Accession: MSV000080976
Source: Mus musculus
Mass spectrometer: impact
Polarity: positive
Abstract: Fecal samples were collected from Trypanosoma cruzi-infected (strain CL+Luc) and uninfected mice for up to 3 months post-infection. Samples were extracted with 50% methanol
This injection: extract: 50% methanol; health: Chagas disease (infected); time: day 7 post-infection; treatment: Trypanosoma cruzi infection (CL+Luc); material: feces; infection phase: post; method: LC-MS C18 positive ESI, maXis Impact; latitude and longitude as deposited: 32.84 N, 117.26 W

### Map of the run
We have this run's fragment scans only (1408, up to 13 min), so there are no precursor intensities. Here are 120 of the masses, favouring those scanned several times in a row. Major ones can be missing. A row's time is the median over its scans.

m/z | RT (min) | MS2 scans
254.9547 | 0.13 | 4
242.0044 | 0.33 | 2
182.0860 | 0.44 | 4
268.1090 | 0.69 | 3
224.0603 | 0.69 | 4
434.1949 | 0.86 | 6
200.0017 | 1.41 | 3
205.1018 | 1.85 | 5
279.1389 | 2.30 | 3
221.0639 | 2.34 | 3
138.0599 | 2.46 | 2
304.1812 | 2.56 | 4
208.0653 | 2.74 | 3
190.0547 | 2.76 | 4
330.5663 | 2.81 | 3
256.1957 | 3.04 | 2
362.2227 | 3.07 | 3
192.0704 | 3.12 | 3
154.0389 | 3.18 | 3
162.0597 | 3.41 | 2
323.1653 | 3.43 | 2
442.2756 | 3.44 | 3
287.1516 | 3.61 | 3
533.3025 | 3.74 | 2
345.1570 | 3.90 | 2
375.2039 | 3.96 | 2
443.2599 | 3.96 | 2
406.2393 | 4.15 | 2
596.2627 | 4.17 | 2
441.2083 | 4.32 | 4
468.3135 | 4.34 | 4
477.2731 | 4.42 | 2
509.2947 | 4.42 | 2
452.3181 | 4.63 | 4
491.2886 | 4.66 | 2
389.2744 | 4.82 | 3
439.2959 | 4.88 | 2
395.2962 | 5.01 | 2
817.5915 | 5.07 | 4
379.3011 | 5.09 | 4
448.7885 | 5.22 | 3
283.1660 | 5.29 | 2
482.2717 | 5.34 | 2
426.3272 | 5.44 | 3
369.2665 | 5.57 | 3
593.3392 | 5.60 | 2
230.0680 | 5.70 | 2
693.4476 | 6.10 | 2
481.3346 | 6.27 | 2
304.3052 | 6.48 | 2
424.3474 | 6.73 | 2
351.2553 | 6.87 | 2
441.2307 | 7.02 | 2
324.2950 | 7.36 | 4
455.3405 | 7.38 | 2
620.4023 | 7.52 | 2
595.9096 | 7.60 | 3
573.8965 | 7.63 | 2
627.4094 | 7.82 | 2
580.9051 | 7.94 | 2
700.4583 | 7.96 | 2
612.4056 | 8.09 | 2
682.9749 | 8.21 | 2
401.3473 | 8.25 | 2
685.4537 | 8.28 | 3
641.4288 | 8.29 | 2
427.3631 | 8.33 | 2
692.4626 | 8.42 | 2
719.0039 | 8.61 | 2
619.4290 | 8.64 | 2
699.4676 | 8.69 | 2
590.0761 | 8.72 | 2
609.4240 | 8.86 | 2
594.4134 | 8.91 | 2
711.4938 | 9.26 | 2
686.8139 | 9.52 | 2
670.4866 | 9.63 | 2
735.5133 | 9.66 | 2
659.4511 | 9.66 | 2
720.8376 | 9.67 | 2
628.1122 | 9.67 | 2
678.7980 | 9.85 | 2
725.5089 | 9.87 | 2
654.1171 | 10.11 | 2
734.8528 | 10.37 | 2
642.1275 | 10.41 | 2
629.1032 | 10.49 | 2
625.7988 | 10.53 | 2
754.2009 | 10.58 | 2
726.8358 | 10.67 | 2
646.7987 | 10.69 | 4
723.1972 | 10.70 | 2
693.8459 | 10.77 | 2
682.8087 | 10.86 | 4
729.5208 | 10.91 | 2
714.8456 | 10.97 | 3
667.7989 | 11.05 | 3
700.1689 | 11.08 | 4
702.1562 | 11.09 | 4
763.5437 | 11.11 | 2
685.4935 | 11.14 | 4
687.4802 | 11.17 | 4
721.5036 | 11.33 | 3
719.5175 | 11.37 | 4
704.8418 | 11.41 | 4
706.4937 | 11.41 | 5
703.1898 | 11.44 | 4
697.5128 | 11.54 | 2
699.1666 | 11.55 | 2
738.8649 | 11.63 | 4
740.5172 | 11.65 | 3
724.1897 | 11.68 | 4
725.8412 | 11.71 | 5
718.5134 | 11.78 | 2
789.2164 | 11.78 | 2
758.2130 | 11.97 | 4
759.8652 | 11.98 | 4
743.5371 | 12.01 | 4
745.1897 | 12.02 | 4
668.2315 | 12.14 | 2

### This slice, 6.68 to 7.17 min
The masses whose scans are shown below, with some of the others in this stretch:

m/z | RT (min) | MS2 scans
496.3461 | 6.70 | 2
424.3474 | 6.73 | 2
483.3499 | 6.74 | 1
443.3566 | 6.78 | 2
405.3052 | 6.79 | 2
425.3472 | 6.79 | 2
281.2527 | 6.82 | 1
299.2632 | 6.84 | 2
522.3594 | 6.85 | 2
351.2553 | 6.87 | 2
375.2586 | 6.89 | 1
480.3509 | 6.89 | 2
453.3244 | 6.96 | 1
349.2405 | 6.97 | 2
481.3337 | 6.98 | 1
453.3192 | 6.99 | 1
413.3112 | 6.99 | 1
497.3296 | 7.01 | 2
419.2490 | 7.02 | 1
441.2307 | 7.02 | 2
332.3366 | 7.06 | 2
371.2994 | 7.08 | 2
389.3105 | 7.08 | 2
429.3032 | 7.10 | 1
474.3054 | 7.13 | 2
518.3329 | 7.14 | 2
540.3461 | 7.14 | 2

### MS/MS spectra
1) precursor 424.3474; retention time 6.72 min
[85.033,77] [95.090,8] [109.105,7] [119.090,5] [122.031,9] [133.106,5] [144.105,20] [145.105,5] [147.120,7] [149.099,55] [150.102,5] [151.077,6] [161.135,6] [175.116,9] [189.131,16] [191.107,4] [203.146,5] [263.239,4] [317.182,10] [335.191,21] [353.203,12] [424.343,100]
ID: Ion formula probably C25H46NO4+. A better scan would help confirm this. Much of the strong signal is not assigned to this ion.

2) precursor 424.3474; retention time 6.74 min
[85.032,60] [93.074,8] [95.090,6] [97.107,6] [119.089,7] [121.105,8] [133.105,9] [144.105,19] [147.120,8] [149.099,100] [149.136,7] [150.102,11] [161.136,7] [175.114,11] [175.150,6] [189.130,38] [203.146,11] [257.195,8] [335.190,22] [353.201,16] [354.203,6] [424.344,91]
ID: Ion formula probably C25H46NO4+. A better scan would help confirm this. Much of the strong signal is not assigned to this ion.

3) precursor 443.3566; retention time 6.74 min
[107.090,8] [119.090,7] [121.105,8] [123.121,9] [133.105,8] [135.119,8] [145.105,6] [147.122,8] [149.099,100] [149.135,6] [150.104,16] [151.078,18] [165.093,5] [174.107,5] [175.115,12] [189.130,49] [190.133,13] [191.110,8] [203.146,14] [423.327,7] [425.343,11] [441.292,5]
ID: Ion formula probably C29H47O3+. A better scan would help confirm this. Much of the strong signal is not assigned to this ion.

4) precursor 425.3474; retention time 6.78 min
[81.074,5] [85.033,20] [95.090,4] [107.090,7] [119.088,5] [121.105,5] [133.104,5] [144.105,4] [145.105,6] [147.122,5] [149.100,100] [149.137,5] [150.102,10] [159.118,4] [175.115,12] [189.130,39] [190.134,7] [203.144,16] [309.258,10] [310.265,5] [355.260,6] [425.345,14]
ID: Ion formula probably C29H45O2+. Much of the strong signal is not assigned to this ion.

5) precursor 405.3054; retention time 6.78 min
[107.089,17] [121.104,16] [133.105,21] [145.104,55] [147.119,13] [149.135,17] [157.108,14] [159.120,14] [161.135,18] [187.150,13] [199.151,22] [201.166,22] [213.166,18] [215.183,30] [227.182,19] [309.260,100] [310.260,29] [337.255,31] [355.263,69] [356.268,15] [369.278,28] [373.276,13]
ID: Tentatively methyl (3alpha)-3-hydroxy-12-oxocholan-24-oate, COC(=O)CCC(C)C1CCC2C3CCC4CC(O)CCC4(C)C3CC(=O)C12C (C25H40O4, [M+H]+). Class: Steroids and steroid derivatives. A better scan would help confirm this.
Candidates for C25H40O4 [M+H]+, with the chance of each:
- methyl (3alpha)-3-hydroxy-12-oxocholan-24-oate, COC(=O)CCC(C)C1CCC2C3CCC4CC(O)CCC4(C)C3CC(=O)C12C: 0.51
- 7b-Hydroxy-3-oxo-5b-cholan-24-oate, COC(=O)CCC(C)C1CCC2C3C(O)CC4CC(=O)CCC4(C)C3CCC12C: 0.06
- COC(=O)CCC(C)C1CCC2C3CCC4CCCCC4(C)C3C(O)C(=O)C12C: 0.06
- COC1CCC2(C)C(CCC3C2CC(=O)C2(C)C(C(C)CCC(=O)O)CCC32)C1: 0.03
- other: 0.34
Fragment ions:
- 187.150 C14H19+
- 199.151 C15H19+
- 201.166 C15H21+
- 213.166 C16H21+
- 227.182 C17H23+
- 309.260 C23H33+
- 337.255 C24H33O+
- 355.263 C24H35O2+
- 369.278 C25H37O2+ (2 H2O lost)
- 373.276 C24H37O3+ (CH4O lost)

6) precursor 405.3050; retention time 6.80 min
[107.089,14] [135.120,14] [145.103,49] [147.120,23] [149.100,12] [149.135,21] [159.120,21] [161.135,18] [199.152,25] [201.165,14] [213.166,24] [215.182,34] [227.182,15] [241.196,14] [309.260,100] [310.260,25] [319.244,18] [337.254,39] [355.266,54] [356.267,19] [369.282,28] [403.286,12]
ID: Tentatively methyl (3alpha)-3-hydroxy-12-oxocholan-24-oate, COC(=O)CCC(C)C1CCC2C3CCC4CC(O)CCC4(C)C3CC(=O)C12C (C25H40O4, [M+H]+). Class: Steroids and steroid derivatives.
Candidates for C25H40O4 [M+H]+, with the chance of each:
- methyl (3alpha)-3-hydroxy-12-oxocholan-24-oate, COC(=O)CCC(C)C1CCC2C3CCC4CC(O)CCC4(C)C3CC(=O)C12C: 0.52
- COC1CCC2(C)C(CCC3C2CC(=O)C2(C)C(C(C)CCC(=O)O)CCC32)C1: 0.09
- COC(=O)CCC(C)C1CCC2C3CCC4CCCCC4(C)C3C(O)C(=O)C12C: 0.08
- COC(=O)CCC(C)C1CCC2C3C(=O)CC4CC(O)CCC4(C)C3CCC12C: 0.04
- other: 0.27
Fragment ions:
- 145.103 C11H13+
- 201.165 C15H21+
- 213.166 C16H21+
- 215.182 C16H23+
- 227.182 C17H23+
- 241.196 C18H25+
- 309.260 C23H33+
- 319.244 C24H31+
- 337.254 C24H33O+
- 355.266 C24H35O2+
- 369.282 C25H37O2+ (2 H2O lost)

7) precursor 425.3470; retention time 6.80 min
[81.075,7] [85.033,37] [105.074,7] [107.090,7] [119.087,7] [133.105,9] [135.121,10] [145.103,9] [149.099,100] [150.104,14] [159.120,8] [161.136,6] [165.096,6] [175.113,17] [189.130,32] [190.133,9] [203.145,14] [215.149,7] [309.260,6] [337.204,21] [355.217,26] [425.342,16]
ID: Ion formula probably C29H45O2+. Much of the strong signal is not assigned to this ion.

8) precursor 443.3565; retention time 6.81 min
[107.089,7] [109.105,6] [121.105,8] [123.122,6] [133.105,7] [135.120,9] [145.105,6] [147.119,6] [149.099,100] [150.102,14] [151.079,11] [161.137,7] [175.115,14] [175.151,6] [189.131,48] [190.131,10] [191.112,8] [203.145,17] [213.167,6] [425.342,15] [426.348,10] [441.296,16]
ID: Ion formula probably C29H47O3+. A better scan would help confirm this. Much of the strong signal is not assigned to this ion.

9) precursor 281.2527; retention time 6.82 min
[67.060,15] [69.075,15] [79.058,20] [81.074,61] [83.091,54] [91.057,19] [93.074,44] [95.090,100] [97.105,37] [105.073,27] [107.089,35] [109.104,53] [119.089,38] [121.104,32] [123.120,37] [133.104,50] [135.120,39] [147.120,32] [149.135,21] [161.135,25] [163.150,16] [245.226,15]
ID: No confident formula. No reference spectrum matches.

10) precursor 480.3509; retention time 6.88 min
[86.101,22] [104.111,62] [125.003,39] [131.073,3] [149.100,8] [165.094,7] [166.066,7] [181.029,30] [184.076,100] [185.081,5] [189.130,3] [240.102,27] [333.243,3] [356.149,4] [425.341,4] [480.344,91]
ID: Tentatively the lipid LPC O-16:1 (C24H50NO6P, [M+H]+). A better scan would help confirm this.

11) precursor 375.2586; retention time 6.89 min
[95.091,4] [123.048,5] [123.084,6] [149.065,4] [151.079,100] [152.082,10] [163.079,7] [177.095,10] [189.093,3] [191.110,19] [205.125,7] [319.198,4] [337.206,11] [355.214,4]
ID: Formula candidates: C20H39O4S+ 0.30. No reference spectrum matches.

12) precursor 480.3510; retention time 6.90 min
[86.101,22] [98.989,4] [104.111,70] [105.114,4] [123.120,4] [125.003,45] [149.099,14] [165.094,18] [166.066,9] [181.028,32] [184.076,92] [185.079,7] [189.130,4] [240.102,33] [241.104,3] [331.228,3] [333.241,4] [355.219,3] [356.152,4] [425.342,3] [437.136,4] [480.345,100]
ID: C24H51NO6P+; most likely C24H50NO6P as [M+H]+. No structure assigned.

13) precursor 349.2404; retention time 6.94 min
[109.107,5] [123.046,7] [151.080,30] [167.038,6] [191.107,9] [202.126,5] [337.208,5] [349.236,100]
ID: Ion formula probably C21H33O4+. A better scan would help confirm this.

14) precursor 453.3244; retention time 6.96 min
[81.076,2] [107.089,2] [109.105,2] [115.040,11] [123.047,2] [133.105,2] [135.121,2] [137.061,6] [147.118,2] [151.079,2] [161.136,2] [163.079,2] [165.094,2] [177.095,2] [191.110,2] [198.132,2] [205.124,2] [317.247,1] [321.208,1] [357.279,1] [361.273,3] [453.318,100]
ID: No confident formula. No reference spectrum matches.

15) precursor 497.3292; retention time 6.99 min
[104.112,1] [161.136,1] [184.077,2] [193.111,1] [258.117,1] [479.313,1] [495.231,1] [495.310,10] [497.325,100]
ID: Ion formula probably C29H46NaO5+. A better scan would help confirm this.

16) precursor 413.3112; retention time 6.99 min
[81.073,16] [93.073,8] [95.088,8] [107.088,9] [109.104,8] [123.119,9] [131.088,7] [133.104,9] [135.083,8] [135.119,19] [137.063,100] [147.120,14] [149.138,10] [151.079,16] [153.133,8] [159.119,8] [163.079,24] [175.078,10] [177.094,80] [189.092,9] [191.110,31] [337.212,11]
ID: Formula candidates: C24H45O3S+ 0.24. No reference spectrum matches.

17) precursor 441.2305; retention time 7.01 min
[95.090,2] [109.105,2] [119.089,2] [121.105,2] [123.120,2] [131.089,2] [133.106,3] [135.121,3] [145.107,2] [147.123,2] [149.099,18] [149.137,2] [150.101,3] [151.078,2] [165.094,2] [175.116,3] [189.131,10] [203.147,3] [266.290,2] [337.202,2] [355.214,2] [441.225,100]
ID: Ion formula probably C24H34NaO6+. A better scan would help confirm this.

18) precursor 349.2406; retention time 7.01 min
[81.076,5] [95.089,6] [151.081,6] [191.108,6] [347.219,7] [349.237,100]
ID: Ion formula probably C21H33O4+. A better scan would help confirm this.

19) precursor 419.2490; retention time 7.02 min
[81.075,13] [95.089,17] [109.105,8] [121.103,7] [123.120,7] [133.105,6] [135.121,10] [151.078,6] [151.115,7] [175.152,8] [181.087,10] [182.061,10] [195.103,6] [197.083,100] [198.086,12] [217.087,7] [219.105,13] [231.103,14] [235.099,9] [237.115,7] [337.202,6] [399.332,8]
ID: Ion formula probably C24H35O6+. A better scan would help confirm this.
Fragment ions:
- 121.103 C9H13+
- 181.087 C10H13O3+
- 195.103 C11H15O3+
- 197.083 C10H13O4+
- 217.087 C13H13O3+
- 219.105 C13H15O3+
- 231.103 C14H15O3+
- 235.099 C13H15O4+
- 237.115 C13H17O4+
- 337.202 C19H29O5+ (C5H6O lost)

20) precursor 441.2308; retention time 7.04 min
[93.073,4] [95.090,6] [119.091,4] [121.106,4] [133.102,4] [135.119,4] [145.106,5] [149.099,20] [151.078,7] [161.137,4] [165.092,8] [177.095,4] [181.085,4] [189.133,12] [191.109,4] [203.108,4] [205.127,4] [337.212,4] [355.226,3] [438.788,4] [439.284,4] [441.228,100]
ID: Ion formula probably C24H34NaO6+. A better scan would help confirm this.

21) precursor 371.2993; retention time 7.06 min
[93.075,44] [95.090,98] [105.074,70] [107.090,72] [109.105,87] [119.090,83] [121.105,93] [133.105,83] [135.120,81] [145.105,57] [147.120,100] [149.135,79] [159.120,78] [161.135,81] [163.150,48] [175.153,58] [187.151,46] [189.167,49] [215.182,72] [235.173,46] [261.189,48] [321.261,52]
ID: Ion formula probably C25H39O2+. A better scan would help confirm this. Much of the strong signal is not assigned to this ion.

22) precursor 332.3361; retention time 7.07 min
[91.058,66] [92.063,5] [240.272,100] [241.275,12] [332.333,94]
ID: [M]+ of C23H42N; probably Benzyl-dimethyl-tetradecylammonium, CCCCCCCCCCCCCC[N+](C)(C)Cc1ccccc1 or a near isomer. Class: Benzene and substituted derivatives. A better scan would help confirm this.
Fragment ions:
- 240.272 C16H34N+ (C7H8 lost)
- 332.333 C23H42N+ (precursor)

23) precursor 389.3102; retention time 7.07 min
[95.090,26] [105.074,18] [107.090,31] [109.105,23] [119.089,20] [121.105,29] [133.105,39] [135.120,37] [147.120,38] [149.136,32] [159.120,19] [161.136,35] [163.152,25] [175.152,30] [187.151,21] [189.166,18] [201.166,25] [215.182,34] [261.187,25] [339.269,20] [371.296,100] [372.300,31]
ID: Ion formula probably C25H41O3+. A better scan would help confirm this. Much of the strong signal is not assigned to this ion.

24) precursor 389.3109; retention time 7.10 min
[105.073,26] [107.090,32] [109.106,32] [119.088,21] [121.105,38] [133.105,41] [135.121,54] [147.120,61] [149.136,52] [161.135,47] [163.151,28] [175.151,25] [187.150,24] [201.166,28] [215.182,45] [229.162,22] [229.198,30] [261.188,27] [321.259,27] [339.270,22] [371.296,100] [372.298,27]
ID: Ion formula probably C25H41O3+. A better scan would help confirm this. Much of the strong signal is not assigned to this ion.

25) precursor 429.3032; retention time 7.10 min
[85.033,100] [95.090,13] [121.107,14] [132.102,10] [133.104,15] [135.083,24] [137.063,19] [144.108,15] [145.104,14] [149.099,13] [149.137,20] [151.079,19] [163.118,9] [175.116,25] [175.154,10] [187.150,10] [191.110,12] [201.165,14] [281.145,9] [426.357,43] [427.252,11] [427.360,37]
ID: Ion formula probably C25H42NaO4+. A better scan would help confirm this. Much of the strong signal is not assigned to this ion.

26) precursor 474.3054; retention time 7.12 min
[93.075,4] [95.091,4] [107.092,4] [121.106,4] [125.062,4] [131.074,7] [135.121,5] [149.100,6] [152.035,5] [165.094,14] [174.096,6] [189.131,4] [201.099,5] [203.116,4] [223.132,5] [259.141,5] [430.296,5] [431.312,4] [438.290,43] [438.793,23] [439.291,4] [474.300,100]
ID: No confident formula. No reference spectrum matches.

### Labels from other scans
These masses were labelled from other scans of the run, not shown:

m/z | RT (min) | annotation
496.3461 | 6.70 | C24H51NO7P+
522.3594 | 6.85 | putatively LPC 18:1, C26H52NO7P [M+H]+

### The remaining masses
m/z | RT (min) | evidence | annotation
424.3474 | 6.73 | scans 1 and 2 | tentatively C25H46NO4+ (the spectrum may be mixed)
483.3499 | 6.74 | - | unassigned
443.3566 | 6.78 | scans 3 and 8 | tentatively C29H47O3+ (the spectrum may be mixed)
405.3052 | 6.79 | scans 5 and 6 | tentatively methyl (3alpha)-3-hydroxy-12-oxocholan-24-oate, C25H40O4 [M+H]+
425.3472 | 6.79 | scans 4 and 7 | tentatively C29H45O2+ (the spectrum may be mixed)
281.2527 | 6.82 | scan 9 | unassigned
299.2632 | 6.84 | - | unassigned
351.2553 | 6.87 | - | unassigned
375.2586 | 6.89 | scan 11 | unassigned
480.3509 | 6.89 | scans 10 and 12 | tentatively LPC O-16:1, C24H50NO6P [M+H]+
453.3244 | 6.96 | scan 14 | unassigned
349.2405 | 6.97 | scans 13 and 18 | tentatively C21H33O4+
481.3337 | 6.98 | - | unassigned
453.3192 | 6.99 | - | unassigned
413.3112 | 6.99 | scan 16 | unassigned
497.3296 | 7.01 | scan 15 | tentatively C29H46NaO5+
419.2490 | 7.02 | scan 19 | tentatively C24H35O6+
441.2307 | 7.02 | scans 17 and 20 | tentatively C24H34NaO6+
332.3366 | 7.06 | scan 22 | likely Benzyl-dimethyl-tetradecylammonium or an isomer, C23H42N [M]+, usually a lab contaminant
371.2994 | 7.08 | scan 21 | tentatively C25H39O2+ (the spectrum may be mixed)
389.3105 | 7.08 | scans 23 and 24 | tentatively C25H41O3+ (the spectrum may be mixed)
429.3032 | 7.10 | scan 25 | tentatively C25H42NaO4+ (the spectrum may be mixed)
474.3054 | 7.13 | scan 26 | unassigned
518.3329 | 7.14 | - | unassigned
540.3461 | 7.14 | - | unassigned